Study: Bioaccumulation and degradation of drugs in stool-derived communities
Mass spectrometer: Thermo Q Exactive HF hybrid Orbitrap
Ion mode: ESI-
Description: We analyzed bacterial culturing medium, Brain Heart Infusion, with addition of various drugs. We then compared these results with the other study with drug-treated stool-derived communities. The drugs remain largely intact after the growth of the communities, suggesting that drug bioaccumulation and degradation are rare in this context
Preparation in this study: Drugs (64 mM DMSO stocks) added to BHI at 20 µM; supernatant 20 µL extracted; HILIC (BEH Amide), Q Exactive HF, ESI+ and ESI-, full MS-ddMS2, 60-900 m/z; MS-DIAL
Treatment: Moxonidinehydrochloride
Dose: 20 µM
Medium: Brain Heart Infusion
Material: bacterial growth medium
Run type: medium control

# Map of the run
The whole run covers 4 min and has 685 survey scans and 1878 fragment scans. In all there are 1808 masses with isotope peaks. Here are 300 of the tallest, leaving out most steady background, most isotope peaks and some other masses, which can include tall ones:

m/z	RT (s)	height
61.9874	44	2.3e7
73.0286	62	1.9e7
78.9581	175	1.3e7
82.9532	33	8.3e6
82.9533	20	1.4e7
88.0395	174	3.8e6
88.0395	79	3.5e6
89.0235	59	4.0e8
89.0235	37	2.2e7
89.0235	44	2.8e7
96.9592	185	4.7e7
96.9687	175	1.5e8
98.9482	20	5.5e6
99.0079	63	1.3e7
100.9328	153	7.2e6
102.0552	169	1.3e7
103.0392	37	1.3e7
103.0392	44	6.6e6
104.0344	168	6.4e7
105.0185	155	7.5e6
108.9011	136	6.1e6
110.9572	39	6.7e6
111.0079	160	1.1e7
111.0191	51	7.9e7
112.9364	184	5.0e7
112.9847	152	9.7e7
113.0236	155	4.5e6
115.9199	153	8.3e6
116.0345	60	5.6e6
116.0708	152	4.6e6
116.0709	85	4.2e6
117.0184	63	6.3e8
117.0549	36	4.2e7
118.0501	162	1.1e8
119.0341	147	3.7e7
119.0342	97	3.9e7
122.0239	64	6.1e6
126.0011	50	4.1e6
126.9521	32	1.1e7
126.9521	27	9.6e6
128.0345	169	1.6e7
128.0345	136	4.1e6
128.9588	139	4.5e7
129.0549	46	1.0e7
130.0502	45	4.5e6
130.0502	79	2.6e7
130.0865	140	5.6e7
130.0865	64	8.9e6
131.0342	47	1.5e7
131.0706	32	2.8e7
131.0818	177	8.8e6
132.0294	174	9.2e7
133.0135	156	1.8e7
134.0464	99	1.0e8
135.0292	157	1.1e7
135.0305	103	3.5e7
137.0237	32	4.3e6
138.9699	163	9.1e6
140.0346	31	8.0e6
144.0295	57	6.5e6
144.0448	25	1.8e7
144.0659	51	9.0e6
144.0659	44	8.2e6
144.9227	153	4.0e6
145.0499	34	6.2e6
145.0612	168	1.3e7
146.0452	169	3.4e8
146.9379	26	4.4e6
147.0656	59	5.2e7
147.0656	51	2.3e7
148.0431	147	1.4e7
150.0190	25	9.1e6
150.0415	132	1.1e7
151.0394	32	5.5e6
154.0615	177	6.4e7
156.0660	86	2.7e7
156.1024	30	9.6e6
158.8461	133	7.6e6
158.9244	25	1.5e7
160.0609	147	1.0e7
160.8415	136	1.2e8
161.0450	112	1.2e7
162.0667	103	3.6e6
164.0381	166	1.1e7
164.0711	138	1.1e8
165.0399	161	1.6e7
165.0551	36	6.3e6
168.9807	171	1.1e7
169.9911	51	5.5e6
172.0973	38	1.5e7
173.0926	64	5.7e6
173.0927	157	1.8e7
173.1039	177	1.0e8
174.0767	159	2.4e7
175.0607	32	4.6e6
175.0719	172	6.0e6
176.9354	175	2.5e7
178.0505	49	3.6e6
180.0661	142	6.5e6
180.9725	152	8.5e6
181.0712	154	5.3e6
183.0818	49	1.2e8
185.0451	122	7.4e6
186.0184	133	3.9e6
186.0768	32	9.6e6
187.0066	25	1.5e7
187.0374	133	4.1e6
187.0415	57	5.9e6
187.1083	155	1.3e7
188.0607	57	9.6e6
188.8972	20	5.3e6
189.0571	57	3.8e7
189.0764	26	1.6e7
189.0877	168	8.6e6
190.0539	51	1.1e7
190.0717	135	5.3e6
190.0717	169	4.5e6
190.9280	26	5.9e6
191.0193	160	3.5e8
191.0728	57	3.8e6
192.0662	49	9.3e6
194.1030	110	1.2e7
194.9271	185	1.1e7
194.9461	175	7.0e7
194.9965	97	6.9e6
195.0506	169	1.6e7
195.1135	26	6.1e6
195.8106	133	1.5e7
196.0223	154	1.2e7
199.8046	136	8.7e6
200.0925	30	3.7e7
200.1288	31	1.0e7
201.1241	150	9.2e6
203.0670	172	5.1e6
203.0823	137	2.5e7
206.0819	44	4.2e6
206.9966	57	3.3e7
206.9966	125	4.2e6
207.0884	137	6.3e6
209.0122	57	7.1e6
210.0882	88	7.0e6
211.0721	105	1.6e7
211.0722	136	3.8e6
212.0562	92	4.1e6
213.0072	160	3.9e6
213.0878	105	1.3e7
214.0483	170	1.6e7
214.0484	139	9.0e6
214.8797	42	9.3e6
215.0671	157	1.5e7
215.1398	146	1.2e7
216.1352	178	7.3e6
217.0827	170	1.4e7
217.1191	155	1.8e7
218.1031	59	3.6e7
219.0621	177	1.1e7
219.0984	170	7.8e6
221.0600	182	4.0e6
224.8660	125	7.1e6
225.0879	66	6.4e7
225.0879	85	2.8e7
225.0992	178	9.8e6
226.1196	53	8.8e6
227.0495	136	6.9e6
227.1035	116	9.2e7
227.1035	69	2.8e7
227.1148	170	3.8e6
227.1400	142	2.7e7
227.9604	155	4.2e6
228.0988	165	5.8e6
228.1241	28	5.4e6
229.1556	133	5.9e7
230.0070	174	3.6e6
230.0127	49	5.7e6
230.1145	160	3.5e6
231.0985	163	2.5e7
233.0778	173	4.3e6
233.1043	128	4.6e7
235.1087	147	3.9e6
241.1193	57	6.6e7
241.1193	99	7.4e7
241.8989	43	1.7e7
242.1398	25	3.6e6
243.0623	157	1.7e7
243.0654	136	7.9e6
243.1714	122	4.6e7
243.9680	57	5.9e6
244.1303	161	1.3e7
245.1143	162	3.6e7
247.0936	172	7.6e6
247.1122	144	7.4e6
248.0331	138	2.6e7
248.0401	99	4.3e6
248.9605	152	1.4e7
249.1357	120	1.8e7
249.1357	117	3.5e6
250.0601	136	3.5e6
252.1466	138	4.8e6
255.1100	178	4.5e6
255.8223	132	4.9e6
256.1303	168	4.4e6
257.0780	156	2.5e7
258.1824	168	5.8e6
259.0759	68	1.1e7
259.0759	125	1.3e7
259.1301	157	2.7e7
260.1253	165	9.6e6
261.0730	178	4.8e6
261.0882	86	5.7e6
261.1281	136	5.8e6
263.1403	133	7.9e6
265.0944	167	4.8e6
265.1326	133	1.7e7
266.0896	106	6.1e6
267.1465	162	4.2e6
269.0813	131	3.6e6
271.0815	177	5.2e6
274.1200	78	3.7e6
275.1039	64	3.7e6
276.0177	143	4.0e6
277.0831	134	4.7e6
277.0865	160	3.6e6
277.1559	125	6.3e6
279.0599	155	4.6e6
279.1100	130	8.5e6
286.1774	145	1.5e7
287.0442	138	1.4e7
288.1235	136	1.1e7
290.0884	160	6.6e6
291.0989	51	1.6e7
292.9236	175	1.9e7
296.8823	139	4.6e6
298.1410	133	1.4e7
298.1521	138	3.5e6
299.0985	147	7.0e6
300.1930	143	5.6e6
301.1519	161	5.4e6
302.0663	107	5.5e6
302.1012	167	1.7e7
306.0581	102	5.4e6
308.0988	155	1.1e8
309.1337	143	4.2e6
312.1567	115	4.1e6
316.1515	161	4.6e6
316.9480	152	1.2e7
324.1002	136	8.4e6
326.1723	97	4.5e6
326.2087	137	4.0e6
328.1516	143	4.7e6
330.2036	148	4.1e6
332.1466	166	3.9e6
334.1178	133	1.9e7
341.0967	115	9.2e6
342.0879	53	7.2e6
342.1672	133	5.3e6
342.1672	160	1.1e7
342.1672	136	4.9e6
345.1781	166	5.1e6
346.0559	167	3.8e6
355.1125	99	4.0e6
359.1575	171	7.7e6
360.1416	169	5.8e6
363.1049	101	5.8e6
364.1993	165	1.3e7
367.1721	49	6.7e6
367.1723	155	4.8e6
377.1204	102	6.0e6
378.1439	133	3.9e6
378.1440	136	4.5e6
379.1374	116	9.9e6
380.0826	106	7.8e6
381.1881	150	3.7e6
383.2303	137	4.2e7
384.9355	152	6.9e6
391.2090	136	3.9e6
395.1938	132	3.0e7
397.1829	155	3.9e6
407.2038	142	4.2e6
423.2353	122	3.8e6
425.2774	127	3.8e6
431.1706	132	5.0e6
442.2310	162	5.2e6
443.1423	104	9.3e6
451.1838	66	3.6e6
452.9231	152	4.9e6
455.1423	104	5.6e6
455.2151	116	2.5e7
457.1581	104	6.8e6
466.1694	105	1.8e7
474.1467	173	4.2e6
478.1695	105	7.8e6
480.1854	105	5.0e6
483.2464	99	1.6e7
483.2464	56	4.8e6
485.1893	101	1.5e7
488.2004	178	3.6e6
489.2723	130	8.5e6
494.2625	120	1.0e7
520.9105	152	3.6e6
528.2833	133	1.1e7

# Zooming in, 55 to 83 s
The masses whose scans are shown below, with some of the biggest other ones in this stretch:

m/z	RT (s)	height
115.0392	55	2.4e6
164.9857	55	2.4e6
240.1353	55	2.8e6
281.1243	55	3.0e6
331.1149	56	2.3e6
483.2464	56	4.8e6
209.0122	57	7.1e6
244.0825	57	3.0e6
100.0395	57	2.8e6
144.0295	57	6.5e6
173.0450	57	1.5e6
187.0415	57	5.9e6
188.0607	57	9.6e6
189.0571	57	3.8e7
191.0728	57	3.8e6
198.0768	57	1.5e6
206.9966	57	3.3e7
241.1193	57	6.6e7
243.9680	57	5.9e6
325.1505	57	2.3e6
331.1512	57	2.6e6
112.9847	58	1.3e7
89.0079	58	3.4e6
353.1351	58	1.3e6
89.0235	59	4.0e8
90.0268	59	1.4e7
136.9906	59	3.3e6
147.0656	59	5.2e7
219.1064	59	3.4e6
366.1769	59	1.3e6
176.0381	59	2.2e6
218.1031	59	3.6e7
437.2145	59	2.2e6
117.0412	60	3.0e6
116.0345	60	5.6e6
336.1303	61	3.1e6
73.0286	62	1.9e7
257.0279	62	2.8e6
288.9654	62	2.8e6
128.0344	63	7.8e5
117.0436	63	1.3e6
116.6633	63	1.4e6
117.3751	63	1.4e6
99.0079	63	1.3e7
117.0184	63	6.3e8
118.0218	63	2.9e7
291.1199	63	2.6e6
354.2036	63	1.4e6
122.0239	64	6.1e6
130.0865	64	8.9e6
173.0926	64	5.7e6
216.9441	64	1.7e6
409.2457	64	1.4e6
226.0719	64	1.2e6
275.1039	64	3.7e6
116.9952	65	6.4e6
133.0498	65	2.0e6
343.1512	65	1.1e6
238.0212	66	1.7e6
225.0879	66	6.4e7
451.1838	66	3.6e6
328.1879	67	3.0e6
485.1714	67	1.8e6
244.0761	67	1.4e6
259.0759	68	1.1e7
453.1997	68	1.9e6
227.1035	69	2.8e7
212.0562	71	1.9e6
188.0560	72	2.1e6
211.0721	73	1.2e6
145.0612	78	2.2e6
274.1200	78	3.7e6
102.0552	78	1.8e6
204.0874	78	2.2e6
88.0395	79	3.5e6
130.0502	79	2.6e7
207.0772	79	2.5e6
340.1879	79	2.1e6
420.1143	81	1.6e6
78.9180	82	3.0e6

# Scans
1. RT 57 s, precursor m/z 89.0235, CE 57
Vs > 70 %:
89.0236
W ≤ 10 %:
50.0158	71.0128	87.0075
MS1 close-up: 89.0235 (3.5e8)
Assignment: Ion formula probably C3H5O3-.

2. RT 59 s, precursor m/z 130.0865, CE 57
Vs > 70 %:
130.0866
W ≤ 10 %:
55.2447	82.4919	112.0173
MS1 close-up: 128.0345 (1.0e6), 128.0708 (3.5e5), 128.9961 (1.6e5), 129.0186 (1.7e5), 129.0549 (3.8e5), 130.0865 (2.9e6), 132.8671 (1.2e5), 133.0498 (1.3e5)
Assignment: Ion formula C6H12NO2-; adduct and structure open. This scan alone may not settle the call.

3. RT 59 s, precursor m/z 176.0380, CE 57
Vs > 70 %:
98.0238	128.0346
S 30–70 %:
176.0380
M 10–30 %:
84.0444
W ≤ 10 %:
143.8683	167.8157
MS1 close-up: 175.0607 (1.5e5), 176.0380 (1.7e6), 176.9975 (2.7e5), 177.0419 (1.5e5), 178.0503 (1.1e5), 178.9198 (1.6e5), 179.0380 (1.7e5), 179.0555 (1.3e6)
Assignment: Likely N-formyl-l-methionine, CSCCC(NC=O)C(=O)O (C6H11NO3S, [M-H]-). (p = 0.74). Likely class: Carboxylic acids and derivatives.
Structure candidates for C6H11NO3S [M-H]-, most likely first:
N-formyl-l-methionine, CSCCC(NC=O)C(=O)O 0.74
something else 0.26
Peak assignments:
84.0444: C4H6NO- (loss of C2H4O2S)
98.0238: C4H4NO2- (loss of C2H6OS)
128.0346: C5H6NO3- (loss of CH4S)
176.0380: precursor

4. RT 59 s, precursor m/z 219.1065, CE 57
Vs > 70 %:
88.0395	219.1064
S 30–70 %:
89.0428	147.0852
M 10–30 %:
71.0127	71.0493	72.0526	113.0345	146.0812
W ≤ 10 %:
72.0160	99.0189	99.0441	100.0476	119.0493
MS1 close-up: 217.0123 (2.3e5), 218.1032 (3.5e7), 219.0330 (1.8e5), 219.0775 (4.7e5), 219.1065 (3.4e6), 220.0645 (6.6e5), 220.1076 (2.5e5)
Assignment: Likely pantothenic acid, CC(C)(CO)C(O)C(=O)NCCC(=O)O (C9H17NO5, [M-H]-). (p = 0.90) Likely class: Organooxygen compounds. The selected precursor is its M+1 isotope peak.

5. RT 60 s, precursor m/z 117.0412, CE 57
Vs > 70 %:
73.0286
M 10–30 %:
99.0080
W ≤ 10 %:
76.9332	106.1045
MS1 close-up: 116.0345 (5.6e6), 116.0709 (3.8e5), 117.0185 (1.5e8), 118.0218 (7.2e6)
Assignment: Reads as multiply charged ion. Another ion of the same compound would help confirm this. (p = 0.90) The spectrum may be mixed.

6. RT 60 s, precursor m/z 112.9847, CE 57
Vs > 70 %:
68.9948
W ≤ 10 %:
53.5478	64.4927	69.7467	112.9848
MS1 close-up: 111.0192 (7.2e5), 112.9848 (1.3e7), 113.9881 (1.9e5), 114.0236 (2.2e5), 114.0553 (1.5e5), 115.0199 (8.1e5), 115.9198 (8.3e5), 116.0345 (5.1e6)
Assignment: Likely Trifluoroacetic acid, O=C(O)C(F)(F)F (C2HF3O2, [M-H]-). (p = 0.77). Likely class: Carboxylic acids and derivatives. This scan alone may not settle the call.
Structure candidates for C2HF3O2 [M-H]-, most likely first:
Trifluoroacetic acid, O=C(O)C(F)(F)F 0.77
something else 0.23
Peak assignments:
68.9948: CF3- (loss of CO2)
112.9848: precursor

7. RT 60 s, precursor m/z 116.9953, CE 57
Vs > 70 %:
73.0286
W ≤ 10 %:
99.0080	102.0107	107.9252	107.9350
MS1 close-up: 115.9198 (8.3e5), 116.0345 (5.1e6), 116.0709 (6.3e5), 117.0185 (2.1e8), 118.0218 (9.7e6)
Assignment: No annotation. The spectrum may be mixed.

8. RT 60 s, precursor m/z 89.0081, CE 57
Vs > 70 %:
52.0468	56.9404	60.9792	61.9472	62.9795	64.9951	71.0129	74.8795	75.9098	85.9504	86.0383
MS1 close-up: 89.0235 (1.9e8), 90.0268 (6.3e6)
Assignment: Reads as inorganic or metal-containing ion. (p = 0.65) The spectrum may be mixed.

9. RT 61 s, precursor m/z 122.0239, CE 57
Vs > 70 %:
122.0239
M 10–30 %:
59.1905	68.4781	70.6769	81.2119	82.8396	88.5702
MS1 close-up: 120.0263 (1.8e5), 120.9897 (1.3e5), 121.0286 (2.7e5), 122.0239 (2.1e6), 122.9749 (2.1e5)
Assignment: Ion formula probably C6H4NO2-. This scan alone may not settle the call. Some main peaks are unassigned, so the spectrum may be mixed.

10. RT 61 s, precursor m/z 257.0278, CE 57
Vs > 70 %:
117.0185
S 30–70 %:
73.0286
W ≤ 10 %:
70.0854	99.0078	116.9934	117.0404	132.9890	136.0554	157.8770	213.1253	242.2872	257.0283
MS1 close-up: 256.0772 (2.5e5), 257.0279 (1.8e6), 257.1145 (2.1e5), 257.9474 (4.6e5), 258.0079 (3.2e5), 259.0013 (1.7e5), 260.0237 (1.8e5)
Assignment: Ion formula probably C10H9O8-. This scan alone may not settle the call. (p = 0.68).
Peak assignments:
73.0286: C3H5O2-
117.0185: C4H5O4-
257.0283: precursor

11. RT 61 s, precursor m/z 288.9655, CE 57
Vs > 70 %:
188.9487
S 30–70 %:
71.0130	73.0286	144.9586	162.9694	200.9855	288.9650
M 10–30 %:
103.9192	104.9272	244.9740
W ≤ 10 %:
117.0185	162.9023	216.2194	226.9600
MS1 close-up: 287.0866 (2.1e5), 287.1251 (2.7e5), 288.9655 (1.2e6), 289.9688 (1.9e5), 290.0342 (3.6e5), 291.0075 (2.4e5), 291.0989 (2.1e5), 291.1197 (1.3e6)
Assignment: Reads as inorganic or metal-containing ion. (p = 0.80)

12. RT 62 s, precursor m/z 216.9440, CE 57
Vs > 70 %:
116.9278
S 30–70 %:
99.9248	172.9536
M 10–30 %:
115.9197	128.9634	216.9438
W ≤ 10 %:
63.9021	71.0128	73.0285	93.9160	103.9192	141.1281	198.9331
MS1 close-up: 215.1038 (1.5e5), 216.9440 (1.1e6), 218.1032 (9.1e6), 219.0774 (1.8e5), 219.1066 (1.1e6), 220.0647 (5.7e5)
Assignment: Reads as inorganic or metal-containing ion. (p = 0.80)

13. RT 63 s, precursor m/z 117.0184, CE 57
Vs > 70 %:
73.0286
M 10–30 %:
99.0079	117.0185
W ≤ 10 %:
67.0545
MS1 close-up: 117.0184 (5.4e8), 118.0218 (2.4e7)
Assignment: Ion C4H5O4-, likely [M-H]- of C4H6O4; structure open. (p = 0.89).
Structure candidates for C4H6O4 [M-H]-, most likely first:
Succinic acid, O=C(O)CCC(=O)O 0.41
Methylmalonic acid, CC(C(=O)O)C(=O)O 0.04
something else 0.55
Peak assignments:
73.0286: C3H5O2- (loss of CO2)
99.0079: C4H3O3- (loss of H2O)
117.0185: precursor

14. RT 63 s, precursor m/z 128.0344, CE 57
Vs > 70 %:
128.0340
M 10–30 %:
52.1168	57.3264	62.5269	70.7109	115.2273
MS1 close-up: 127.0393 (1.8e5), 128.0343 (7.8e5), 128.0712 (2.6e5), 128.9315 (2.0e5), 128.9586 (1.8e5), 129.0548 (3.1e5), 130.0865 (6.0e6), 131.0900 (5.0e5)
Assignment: Ion formula C5H6NO3-; adduct and structure open. This scan alone may not settle the call.

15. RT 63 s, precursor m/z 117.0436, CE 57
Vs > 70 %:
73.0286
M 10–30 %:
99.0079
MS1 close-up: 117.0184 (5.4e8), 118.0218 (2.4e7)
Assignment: Reads as multiply charged ion. Another ion of the same compound would help confirm this. (p = 0.90) The spectrum may be mixed.

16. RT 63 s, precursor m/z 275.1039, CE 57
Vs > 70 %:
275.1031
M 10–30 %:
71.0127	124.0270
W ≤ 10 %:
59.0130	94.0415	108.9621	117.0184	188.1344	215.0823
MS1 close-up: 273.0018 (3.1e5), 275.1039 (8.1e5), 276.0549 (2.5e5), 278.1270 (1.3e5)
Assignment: Ion formula probably C14H15N2O4-. This scan alone may not settle the call. (p = 0.75).
Peak assignments:
59.0130: C2H3O2-
71.0127: C3H3O2-
117.0184: C4H5O4-
215.0823: C12H11N2O2- (loss of C2H4O2)
275.1031: precursor

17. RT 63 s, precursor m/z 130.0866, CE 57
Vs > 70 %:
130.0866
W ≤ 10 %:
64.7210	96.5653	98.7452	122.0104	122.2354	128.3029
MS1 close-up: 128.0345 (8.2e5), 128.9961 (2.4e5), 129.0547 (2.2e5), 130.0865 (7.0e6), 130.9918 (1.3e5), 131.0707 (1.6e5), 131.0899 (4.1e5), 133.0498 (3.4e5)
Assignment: Ion formula probably C6H12NO2-. This scan alone may not settle the call.

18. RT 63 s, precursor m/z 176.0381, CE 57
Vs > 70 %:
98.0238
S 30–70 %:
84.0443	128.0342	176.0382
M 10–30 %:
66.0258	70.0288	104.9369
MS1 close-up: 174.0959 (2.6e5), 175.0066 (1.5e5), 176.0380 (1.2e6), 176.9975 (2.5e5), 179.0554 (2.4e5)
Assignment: Likely N-formyl-l-methionine, CSCCC(NC=O)C(=O)O (C6H11NO3S, [M-H]-). (p = 0.73). Likely class: Carboxylic acids and derivatives.
Structure candidates for C6H11NO3S [M-H]-, most likely first:
N-formyl-l-methionine, CSCCC(NC=O)C(=O)O 0.73
something else 0.27
Peak assignments:
70.0288: C3H4NO-
84.0443: C4H6NO- (loss of C2H4O2S)
98.0238: C4H4NO2- (loss of C2H6OS)
128.0342: C5H6NO3- (loss of CH4S)
176.0382: precursor

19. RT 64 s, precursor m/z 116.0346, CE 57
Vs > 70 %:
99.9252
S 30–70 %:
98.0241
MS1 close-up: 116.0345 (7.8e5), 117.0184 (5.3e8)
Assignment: Ion formula C4H6NO3-; adduct and structure open. The spectrum may be mixed.

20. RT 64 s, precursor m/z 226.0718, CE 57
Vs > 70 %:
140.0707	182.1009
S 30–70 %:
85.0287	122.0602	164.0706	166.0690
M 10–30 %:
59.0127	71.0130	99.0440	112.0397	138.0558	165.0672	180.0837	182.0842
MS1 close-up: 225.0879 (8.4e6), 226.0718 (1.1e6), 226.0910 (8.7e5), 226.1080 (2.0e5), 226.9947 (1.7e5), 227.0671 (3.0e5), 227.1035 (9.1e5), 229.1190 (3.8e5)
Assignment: Ion formula probably C10H12NO5-. (p = 0.51).
Peak assignments:
59.0127: C2H3O2-
71.0130: C3H3O2-
85.0287: C4H5O2-
99.0440: C5H7O2-
112.0397: C5H6NO2-
122.0602: C7H8NO-
138.0558: C7H8NO2- (loss of C3H4O3)
140.0707: C7H10NO2- (loss of C3H2O3)
164.0706: C9H10NO2- (loss of CH2O3)

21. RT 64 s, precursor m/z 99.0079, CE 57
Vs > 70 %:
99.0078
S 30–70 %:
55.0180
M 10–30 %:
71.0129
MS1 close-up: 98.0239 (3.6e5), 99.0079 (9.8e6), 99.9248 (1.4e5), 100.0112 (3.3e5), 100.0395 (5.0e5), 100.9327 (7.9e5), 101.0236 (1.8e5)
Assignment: Comes out with scan 13, which has this ion among its fragments, so it may be a piece broken off in the ion source. Going by this scan only: Ion C4H3O3-, likely [M-H]- of C4H4O3; structure open. This scan alone may not settle the call. (p = 0.81).
Structure candidates for C4H4O3 [M-H]-, most likely first:
Succinic anhydride, O=C1CCC(=O)O1 0.30
3-acetyloxiran-2-one, CC(=O)C1OC1=O 0.03
something else 0.67
Peak assignments:
55.0180: C3H3O- (loss of CO2)
71.0129: C3H3O2- (loss of CO)
99.0078: precursor

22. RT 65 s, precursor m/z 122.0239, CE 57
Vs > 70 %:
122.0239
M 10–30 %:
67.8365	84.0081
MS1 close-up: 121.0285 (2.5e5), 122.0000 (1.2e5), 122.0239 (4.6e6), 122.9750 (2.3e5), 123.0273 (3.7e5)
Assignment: Ion formula probably C6H4NO2-. This scan alone may not settle the call. (p = 0.70).
Peak assignments:
84.0081: C3H2NO2- (loss of C3H2)
122.0239: precursor

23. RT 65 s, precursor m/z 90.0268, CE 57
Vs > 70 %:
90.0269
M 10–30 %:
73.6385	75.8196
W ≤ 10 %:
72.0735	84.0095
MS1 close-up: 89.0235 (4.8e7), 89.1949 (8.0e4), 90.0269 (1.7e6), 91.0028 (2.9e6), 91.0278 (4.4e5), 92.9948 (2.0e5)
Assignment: Ion formula probably C3H5O3-. The selected precursor is its M+1 isotope peak.

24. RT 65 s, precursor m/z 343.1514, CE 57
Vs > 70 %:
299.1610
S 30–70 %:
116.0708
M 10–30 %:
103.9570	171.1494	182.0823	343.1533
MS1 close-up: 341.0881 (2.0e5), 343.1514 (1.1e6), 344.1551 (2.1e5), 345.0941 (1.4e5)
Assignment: Ion formula probably C15H23N2O7-. (p = 0.71).
Peak assignments:
116.0708: C5H10NO2-
171.1494: C9H19N2O-
182.0823: C9H12NO3-
299.1610: C14H23N2O5- (loss of CO2)

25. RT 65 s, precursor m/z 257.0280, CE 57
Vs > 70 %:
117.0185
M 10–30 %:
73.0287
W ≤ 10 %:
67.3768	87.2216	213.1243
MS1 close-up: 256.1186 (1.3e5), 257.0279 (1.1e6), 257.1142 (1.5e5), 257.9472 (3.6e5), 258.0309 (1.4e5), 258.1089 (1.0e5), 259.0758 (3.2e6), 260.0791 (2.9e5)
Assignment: Ion formula probably C10H9O8-. (p = 0.71).
Peak assignments:
73.0287: C3H5O2-
117.0185: C4H5O4-

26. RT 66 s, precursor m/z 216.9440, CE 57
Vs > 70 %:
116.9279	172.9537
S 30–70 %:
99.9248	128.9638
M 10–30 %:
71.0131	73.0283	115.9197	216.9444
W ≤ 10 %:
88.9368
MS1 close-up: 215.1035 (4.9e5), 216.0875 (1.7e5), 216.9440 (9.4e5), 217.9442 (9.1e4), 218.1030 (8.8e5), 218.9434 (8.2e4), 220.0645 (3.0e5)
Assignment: Reads as inorganic or metal-containing ion. (p = 0.80)

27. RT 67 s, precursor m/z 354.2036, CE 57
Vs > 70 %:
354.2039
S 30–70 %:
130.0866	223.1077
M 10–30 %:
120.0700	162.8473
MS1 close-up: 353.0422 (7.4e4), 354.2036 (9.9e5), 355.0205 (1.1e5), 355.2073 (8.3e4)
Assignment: Ion formula probably C17H28N3O5-. This scan alone may not settle the call. (p = 0.72).
Peak assignments:
130.0866: C6H12NO2-
223.1077: C11H15N2O3-
354.2039: precursor

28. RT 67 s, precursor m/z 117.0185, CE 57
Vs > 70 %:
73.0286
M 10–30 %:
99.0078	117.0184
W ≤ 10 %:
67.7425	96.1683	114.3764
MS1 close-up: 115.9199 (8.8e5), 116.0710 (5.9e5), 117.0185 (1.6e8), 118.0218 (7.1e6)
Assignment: Likely Succinic acid, O=C(O)CCC(=O)O (C4H6O4, [M-H]-). (p = 0.72).
Structure candidates for C4H6O4 [M-H]-, most likely first:
Succinic acid, O=C(O)CCC(=O)O 0.72
something else 0.28
Peak assignments:
73.0286: C3H5O2- (loss of CO2)
99.0078: C4H3O3- (loss of H2O)
117.0184: precursor

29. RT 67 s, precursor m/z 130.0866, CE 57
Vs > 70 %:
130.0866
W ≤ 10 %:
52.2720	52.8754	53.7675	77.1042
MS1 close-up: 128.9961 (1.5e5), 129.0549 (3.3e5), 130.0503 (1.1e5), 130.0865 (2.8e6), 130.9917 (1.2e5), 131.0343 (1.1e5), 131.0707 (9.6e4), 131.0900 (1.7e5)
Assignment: Ion formula probably C6H12NO2-. This scan alone may not settle the call.

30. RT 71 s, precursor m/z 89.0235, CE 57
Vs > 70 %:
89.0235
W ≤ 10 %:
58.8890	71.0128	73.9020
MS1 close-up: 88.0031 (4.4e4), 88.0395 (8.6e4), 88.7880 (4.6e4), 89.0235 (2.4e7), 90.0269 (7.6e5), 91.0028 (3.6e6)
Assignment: Ion formula probably C3H5O3-.

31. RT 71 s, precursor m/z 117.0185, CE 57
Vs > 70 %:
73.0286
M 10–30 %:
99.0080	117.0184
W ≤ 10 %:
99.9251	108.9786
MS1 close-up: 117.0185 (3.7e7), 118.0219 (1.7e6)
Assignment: Likely Succinic acid, O=C(O)CCC(=O)O (C4H6O4, [M-H]-). (p = 0.72).
Structure candidates for C4H6O4 [M-H]-, most likely first:
Succinic acid, O=C(O)CCC(=O)O 0.72
something else 0.28
Peak assignments:
73.0286: C3H5O2- (loss of CO2)
99.0080: C4H3O3- (loss of H2O)
117.0184: precursor

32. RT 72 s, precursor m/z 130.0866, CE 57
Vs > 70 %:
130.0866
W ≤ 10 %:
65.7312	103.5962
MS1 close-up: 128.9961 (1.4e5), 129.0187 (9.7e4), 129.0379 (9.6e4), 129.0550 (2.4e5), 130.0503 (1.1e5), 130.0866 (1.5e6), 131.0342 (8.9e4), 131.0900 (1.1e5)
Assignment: Ion formula probably C6H12NO2-. This scan alone may not settle the call.

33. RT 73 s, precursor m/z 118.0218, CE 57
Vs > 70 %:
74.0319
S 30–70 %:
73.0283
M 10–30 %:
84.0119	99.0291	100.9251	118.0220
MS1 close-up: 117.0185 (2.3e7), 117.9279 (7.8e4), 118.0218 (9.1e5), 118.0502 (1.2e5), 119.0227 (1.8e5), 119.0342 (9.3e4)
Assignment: Ion formula C4H5O4-; adduct and structure open. The selected precursor is its M+1 isotope peak.

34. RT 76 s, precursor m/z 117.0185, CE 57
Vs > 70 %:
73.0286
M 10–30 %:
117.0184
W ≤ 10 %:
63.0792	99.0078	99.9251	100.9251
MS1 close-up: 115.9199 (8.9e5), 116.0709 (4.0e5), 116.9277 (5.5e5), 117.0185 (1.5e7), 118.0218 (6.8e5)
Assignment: Likely Succinic acid, O=C(O)CCC(=O)O (C4H6O4, [M-H]-). (p = 0.75).
Structure candidates for C4H6O4 [M-H]-, most likely first:
Succinic acid, O=C(O)CCC(=O)O 0.75
something else 0.25
Peak assignments:
73.0286: C3H5O2- (loss of CO2)
99.0078: C4H3O3- (loss of H2O)
117.0184: precursor

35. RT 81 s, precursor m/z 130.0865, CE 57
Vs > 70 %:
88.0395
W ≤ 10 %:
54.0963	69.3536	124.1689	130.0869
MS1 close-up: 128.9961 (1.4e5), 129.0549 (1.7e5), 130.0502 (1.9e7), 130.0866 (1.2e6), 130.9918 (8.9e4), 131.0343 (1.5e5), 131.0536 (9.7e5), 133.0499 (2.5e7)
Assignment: Ion C6H12NO2-, likely [M-H]- of C6H13NO2; structure open. This scan alone may not settle the call. (p = 0.82) The spectrum may be mixed.
Peak assignments:
88.0395: C3H6NO2- (loss of C3H6)
130.0869: precursor

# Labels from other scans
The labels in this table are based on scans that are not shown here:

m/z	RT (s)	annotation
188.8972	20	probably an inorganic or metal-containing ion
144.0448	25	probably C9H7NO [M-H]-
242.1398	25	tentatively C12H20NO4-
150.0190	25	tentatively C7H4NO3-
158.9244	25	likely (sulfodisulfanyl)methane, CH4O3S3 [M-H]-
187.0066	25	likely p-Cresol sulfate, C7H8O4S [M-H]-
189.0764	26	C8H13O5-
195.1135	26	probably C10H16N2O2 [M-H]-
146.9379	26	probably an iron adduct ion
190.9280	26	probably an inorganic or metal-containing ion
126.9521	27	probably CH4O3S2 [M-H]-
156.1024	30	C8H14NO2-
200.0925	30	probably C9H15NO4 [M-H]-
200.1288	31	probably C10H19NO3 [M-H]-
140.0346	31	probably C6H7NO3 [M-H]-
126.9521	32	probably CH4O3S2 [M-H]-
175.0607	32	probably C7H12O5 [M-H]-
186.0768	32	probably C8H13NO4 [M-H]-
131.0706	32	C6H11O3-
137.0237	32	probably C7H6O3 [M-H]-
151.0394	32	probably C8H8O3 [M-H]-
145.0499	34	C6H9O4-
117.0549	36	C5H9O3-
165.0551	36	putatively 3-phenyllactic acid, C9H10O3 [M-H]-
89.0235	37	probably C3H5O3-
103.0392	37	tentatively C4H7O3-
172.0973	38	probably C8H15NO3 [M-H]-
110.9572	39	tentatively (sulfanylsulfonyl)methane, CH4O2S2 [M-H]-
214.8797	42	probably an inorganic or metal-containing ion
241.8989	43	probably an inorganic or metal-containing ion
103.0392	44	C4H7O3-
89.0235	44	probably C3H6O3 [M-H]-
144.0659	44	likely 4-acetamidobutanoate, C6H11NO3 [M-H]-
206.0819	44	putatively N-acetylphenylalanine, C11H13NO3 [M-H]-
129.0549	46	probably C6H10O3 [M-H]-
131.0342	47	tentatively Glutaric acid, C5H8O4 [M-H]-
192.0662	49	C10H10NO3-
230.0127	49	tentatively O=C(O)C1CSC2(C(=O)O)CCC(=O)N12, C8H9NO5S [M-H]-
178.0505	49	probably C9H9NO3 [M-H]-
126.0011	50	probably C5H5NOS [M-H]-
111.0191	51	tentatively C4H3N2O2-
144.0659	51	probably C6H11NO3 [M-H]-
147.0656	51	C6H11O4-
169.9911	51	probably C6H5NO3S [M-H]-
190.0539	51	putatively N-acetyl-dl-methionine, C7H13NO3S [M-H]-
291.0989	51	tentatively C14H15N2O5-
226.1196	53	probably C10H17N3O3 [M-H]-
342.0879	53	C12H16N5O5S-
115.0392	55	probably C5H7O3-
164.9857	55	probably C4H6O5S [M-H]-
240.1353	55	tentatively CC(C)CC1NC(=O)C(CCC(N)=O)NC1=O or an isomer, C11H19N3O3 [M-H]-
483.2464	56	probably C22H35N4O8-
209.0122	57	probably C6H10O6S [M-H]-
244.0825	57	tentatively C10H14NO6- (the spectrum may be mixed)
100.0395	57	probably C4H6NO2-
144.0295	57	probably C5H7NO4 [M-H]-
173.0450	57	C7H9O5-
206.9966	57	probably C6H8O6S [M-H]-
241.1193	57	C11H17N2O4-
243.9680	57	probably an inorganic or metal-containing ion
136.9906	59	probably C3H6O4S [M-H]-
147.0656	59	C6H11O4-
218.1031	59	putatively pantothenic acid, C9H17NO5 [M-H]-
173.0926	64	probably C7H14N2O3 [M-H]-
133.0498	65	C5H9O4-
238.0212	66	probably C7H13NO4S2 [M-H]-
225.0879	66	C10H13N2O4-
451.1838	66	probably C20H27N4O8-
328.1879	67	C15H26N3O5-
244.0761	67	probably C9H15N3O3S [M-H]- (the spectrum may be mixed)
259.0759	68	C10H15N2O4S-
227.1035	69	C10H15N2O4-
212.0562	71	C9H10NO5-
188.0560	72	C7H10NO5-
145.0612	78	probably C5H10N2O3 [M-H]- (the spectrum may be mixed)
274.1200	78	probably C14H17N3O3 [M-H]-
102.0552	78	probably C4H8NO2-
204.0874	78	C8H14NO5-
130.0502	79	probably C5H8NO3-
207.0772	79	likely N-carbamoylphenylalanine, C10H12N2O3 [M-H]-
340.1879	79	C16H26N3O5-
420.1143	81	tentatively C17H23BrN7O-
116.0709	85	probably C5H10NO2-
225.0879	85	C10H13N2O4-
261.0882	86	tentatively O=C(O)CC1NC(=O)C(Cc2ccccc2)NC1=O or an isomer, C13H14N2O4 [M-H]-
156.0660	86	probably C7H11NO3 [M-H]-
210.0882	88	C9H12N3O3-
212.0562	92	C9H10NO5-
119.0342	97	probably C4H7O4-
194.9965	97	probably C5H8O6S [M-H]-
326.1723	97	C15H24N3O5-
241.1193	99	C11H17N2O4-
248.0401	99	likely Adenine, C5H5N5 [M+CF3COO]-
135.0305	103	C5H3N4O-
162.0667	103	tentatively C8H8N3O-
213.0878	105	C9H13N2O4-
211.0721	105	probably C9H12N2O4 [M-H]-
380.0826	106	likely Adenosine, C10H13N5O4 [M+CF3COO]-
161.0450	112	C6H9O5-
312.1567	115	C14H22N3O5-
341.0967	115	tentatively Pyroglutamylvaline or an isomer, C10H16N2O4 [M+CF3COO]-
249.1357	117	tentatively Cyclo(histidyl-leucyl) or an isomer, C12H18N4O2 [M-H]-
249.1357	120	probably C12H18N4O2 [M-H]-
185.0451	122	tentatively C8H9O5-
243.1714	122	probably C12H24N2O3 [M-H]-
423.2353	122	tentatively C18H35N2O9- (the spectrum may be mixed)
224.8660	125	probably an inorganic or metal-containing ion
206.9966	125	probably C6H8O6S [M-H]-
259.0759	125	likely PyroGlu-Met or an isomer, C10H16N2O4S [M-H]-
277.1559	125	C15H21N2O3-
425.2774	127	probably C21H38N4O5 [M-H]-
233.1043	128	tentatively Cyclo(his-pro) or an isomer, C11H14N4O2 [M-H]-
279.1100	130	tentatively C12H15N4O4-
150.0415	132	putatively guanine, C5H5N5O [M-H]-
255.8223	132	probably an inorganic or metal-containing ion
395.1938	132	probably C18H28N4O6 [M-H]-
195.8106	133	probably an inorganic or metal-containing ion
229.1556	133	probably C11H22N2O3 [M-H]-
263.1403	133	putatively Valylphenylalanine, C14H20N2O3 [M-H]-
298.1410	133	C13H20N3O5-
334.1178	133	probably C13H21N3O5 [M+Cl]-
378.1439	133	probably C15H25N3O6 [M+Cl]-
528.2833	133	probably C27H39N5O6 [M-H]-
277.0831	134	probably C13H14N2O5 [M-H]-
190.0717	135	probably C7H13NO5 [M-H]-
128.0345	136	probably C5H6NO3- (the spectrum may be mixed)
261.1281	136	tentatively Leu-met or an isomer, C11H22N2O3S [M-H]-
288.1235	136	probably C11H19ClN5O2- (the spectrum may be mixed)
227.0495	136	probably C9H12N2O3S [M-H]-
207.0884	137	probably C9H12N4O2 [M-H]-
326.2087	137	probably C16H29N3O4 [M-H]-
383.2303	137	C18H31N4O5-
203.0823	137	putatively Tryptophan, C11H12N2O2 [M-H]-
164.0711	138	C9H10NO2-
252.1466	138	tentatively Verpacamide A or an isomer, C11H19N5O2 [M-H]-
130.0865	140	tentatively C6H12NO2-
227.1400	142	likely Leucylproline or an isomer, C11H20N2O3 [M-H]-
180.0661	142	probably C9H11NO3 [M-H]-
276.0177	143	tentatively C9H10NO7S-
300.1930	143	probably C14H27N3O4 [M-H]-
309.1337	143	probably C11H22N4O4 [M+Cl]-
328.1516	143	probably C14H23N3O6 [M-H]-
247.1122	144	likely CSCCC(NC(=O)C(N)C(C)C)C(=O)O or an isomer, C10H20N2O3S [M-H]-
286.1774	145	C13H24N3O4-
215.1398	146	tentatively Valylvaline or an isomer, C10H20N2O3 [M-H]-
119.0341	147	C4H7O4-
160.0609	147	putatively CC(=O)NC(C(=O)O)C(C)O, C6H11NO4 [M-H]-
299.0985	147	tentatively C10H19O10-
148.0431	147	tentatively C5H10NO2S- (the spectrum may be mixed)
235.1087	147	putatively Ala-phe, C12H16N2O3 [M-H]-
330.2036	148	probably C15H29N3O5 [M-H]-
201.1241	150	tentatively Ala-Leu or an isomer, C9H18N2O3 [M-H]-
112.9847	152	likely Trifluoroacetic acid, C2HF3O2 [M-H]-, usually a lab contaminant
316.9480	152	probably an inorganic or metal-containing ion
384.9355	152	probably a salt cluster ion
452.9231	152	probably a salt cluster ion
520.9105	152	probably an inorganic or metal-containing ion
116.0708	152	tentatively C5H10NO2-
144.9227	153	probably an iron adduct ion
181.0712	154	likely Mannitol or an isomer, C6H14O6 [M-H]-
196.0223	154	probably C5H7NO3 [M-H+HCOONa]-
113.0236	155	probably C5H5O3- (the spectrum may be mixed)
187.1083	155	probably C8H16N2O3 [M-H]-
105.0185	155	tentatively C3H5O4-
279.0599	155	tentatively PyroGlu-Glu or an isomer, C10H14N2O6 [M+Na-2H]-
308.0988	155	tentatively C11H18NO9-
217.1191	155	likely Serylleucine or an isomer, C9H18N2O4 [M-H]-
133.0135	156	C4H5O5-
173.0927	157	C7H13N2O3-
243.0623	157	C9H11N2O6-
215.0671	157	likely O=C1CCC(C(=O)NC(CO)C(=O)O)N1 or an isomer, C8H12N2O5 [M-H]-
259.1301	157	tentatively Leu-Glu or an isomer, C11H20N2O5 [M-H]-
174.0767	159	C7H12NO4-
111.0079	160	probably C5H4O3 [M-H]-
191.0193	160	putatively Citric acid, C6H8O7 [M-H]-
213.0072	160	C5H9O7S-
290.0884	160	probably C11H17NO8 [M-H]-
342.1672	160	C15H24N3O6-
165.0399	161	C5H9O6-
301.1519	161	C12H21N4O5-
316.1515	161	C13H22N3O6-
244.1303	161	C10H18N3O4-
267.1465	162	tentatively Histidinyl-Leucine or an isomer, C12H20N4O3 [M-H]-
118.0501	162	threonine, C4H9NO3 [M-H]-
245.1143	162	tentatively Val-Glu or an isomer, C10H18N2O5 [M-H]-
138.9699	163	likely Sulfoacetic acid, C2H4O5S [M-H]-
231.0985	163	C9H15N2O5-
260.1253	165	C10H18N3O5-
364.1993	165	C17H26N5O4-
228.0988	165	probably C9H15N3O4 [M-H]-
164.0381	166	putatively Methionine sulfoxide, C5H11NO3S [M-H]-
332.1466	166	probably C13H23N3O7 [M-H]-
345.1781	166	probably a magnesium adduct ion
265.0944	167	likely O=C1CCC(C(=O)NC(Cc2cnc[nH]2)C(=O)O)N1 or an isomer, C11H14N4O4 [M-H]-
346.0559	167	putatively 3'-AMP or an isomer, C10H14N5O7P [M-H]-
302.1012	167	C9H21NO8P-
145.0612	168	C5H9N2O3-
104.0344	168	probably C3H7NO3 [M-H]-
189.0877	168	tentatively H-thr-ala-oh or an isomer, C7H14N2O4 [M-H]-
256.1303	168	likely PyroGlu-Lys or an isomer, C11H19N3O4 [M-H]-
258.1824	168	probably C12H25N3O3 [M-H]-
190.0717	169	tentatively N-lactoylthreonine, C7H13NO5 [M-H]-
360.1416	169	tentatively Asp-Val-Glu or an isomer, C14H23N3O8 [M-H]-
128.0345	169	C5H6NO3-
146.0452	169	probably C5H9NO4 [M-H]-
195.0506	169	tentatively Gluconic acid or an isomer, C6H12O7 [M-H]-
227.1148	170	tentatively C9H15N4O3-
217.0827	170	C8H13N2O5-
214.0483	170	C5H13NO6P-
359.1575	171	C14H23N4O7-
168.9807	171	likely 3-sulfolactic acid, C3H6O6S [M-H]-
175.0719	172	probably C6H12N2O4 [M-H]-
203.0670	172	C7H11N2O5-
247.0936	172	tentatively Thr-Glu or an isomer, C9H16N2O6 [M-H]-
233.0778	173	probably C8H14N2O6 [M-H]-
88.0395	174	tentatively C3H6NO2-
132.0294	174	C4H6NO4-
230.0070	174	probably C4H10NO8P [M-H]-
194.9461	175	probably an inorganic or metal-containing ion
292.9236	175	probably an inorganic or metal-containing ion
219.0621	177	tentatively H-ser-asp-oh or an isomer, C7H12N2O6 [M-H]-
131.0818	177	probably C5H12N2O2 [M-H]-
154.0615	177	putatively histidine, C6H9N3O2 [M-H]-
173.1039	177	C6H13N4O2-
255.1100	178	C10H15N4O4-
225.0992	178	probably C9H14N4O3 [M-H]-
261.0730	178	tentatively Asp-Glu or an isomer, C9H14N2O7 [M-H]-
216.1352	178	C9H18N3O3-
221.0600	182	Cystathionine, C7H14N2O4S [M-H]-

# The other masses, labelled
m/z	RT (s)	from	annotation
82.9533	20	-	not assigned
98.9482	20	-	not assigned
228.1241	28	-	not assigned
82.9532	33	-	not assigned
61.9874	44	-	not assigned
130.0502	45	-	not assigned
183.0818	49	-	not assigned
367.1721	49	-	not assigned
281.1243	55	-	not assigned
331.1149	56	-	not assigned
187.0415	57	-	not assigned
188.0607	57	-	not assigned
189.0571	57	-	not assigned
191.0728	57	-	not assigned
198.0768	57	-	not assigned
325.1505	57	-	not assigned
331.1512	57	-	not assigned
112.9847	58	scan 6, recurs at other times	likely Trifluoroacetic acid, C2HF3O2 [M-H]-, usually a lab contaminant (perhaps background, or a peak's tail)
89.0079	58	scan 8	probably an inorganic or metal-containing ion
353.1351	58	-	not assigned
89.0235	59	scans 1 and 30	tentatively C3H5O3-
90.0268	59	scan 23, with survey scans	probably an isotope peak of 89.0235
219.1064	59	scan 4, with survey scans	probably an isotope peak of 218.1031
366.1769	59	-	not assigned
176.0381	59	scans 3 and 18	likely N-formyl-l-methionine, C6H11NO3S [M-H]-
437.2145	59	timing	probably [2M-H]- of the molecule that gives 218.1031 (putatively pantothenic acid)
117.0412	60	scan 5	probably a multiply charged ion
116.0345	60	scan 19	probably C4H6NO3- (the spectrum may be mixed)
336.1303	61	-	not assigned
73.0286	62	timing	probably an in-source fragment of the molecule that gives 117.0184 (likely Succinic acid)
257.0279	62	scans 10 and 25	tentatively C10H9O8-
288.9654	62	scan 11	probably an inorganic or metal-containing ion
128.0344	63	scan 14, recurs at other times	probably C5H6NO3- (perhaps background, or a peak's tail)
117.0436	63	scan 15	probably a multiply charged ion
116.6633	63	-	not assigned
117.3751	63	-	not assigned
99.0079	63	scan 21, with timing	C4H3O3-, probably an in-source fragment of the molecule that gives 117.0184 (likely Succinic acid)
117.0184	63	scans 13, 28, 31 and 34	likely Succinic acid, C4H6O4 [M-H]-
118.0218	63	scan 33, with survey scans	probably an isotope peak of 117.0184
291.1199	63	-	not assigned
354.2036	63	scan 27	tentatively C17H28N3O5-
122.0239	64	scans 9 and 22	tentatively C6H4NO2- (the spectrum may be mixed)
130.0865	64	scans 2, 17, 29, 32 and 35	probably C6H13NO2 [M-H]- (the spectrum may be mixed)
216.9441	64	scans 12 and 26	probably an inorganic or metal-containing ion
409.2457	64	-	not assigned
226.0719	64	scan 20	tentatively C10H12NO5-
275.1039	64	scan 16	tentatively C14H15N2O4-
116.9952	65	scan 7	not assigned
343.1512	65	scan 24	tentatively C15H23N2O7-
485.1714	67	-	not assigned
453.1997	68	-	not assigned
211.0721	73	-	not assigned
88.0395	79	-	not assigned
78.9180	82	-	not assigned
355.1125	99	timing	probably [M+CF3COO]- of the molecule that gives 241.1193 (C11H18N2O4)
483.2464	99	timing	probably [2M-H]- of the molecule that gives 241.1193 (C11H18N2O4)
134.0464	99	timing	probably [M-H]- of the molecule that gives 248.0401 (likely Adenine)
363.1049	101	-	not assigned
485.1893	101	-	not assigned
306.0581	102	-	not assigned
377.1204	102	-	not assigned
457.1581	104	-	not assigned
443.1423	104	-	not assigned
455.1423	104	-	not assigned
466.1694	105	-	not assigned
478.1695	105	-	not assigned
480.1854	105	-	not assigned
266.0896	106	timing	probably [M-H]- of the molecule that gives 380.0826 (likely Adenosine)
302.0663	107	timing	probably [M+Cl]- of the molecule that gives 380.0826 (likely Adenosine)
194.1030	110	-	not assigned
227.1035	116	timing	probably [M-H]- of the molecule that gives 341.0967 (tentatively Pyroglutamylvaline or an isomer)
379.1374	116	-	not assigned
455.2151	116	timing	probably [2M-H]- of the molecule that gives 341.0967 (tentatively Pyroglutamylvaline or an isomer)
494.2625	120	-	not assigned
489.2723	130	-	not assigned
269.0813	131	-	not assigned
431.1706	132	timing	probably [M+Cl]- of the molecule that gives 395.1938 (C18H28N4O6)
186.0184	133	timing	probably [M+Cl]- of the molecule that gives 150.0415 (putatively guanine)
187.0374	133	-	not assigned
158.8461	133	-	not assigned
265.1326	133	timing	probably [M+Cl]- of the molecule that gives 229.1556 (C11H22N2O3)
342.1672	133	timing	probably [M-H]- of the molecule that gives 378.1439 (C15H25N3O6)
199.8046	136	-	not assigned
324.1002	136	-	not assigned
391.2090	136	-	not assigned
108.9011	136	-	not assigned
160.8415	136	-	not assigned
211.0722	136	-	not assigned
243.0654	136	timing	probably [M+Cl]- of the molecule that gives 207.0884 (C9H12N4O2)
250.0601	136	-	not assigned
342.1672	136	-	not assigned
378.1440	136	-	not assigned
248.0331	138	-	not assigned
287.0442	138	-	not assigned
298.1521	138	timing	probably [M+HCOO]- of the molecule that gives 252.1466 (tentatively Verpacamide A or an isomer)
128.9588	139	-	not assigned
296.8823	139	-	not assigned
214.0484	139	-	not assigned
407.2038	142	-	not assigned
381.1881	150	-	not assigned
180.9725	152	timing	probably [M-H+HCOONa]- of the molecule that gives 112.9847 (likely Trifluoroacetic acid), usually a lab contaminant
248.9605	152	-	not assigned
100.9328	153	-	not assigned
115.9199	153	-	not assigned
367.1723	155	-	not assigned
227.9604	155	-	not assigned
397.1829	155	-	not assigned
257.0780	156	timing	probably [M-H]- of the molecule that gives 279.0599 (tentatively PyroGlu-Glu or an isomer)
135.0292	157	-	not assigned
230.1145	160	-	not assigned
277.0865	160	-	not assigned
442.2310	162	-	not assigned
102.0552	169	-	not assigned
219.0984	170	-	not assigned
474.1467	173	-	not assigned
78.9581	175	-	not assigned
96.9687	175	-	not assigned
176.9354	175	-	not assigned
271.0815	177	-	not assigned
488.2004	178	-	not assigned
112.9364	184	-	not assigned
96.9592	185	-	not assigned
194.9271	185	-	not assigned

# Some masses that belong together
- At 59 s, 2 masses probably come from one molecule, putatively pantothenic acid (C9H17NO5): 218.1031 [M-H]- and 437.2145 [2M-H]-.
- At 63 s, 3 masses probably come from one molecule, likely Succinic acid (C4H6O4): 117.0184 [M-H]-, 73.0286 fragment and 99.0079 fragment.
- At 99 s, 3 masses probably come from one molecule, C11H18N2O4: 241.1193 [M-H]-, 355.1125 [M+CF3COO]- and 483.2464 [2M-H]-.
- At 99 s, 2 masses probably come from one molecule, likely Adenine (C5H5N5): 248.0401 [M+CF3COO]- and 134.0464 [M-H]-.
- At 106 s, 3 masses probably come from one molecule, likely Adenosine (C10H13N5O4): 380.0826 [M+CF3COO]-, 266.0896 [M-H]- and 302.0663 [M+Cl]-.
- At 115 s, 3 masses probably come from one molecule, tentatively Pyroglutamylvaline or an isomer (C10H16N2O4): 341.0967 [M+CF3COO]-, 227.1035 [M-H]- and 455.2151 [2M-H]-.
- At 132 s, 2 masses probably come from one molecule, putatively guanine (C5H5N5O): 150.0415 [M-H]- and 186.0184 [M+Cl]-.
- At 132 s, 2 masses probably come from one molecule, C18H28N4O6: 395.1938 [M-H]- and 431.1706 [M+Cl]-.
- At 133 s, 2 masses probably come from one molecule, C11H22N2O3: 229.1556 [M-H]- and 265.1326 [M+Cl]-.
- At 133 s, 2 masses probably come from one molecule, C15H25N3O6: 378.1439 [M+Cl]- and 342.1672 [M-H]-.
- At 137 s, 2 masses probably come from one molecule, C9H12N4O2: 207.0884 [M-H]- and 243.0654 [M+Cl]-.
- At 138 s, 2 masses probably come from one molecule, tentatively Verpacamide A or an isomer (C11H19N5O2): 252.1466 [M-H]- and 298.1521 [M+HCOO]-.
- At 152 s, 2 masses probably come from one molecule, likely Trifluoroacetic acid (C2HF3O2), usually a lab contaminant: 112.9847 [M-H]- and 180.9725 [M-H+HCOONa]-.
- At 155 s, 2 masses probably come from one molecule, tentatively PyroGlu-Glu or an isomer (C10H14N2O6): 279.0599 [M+Na-2H]- and 257.0780 [M-H]-.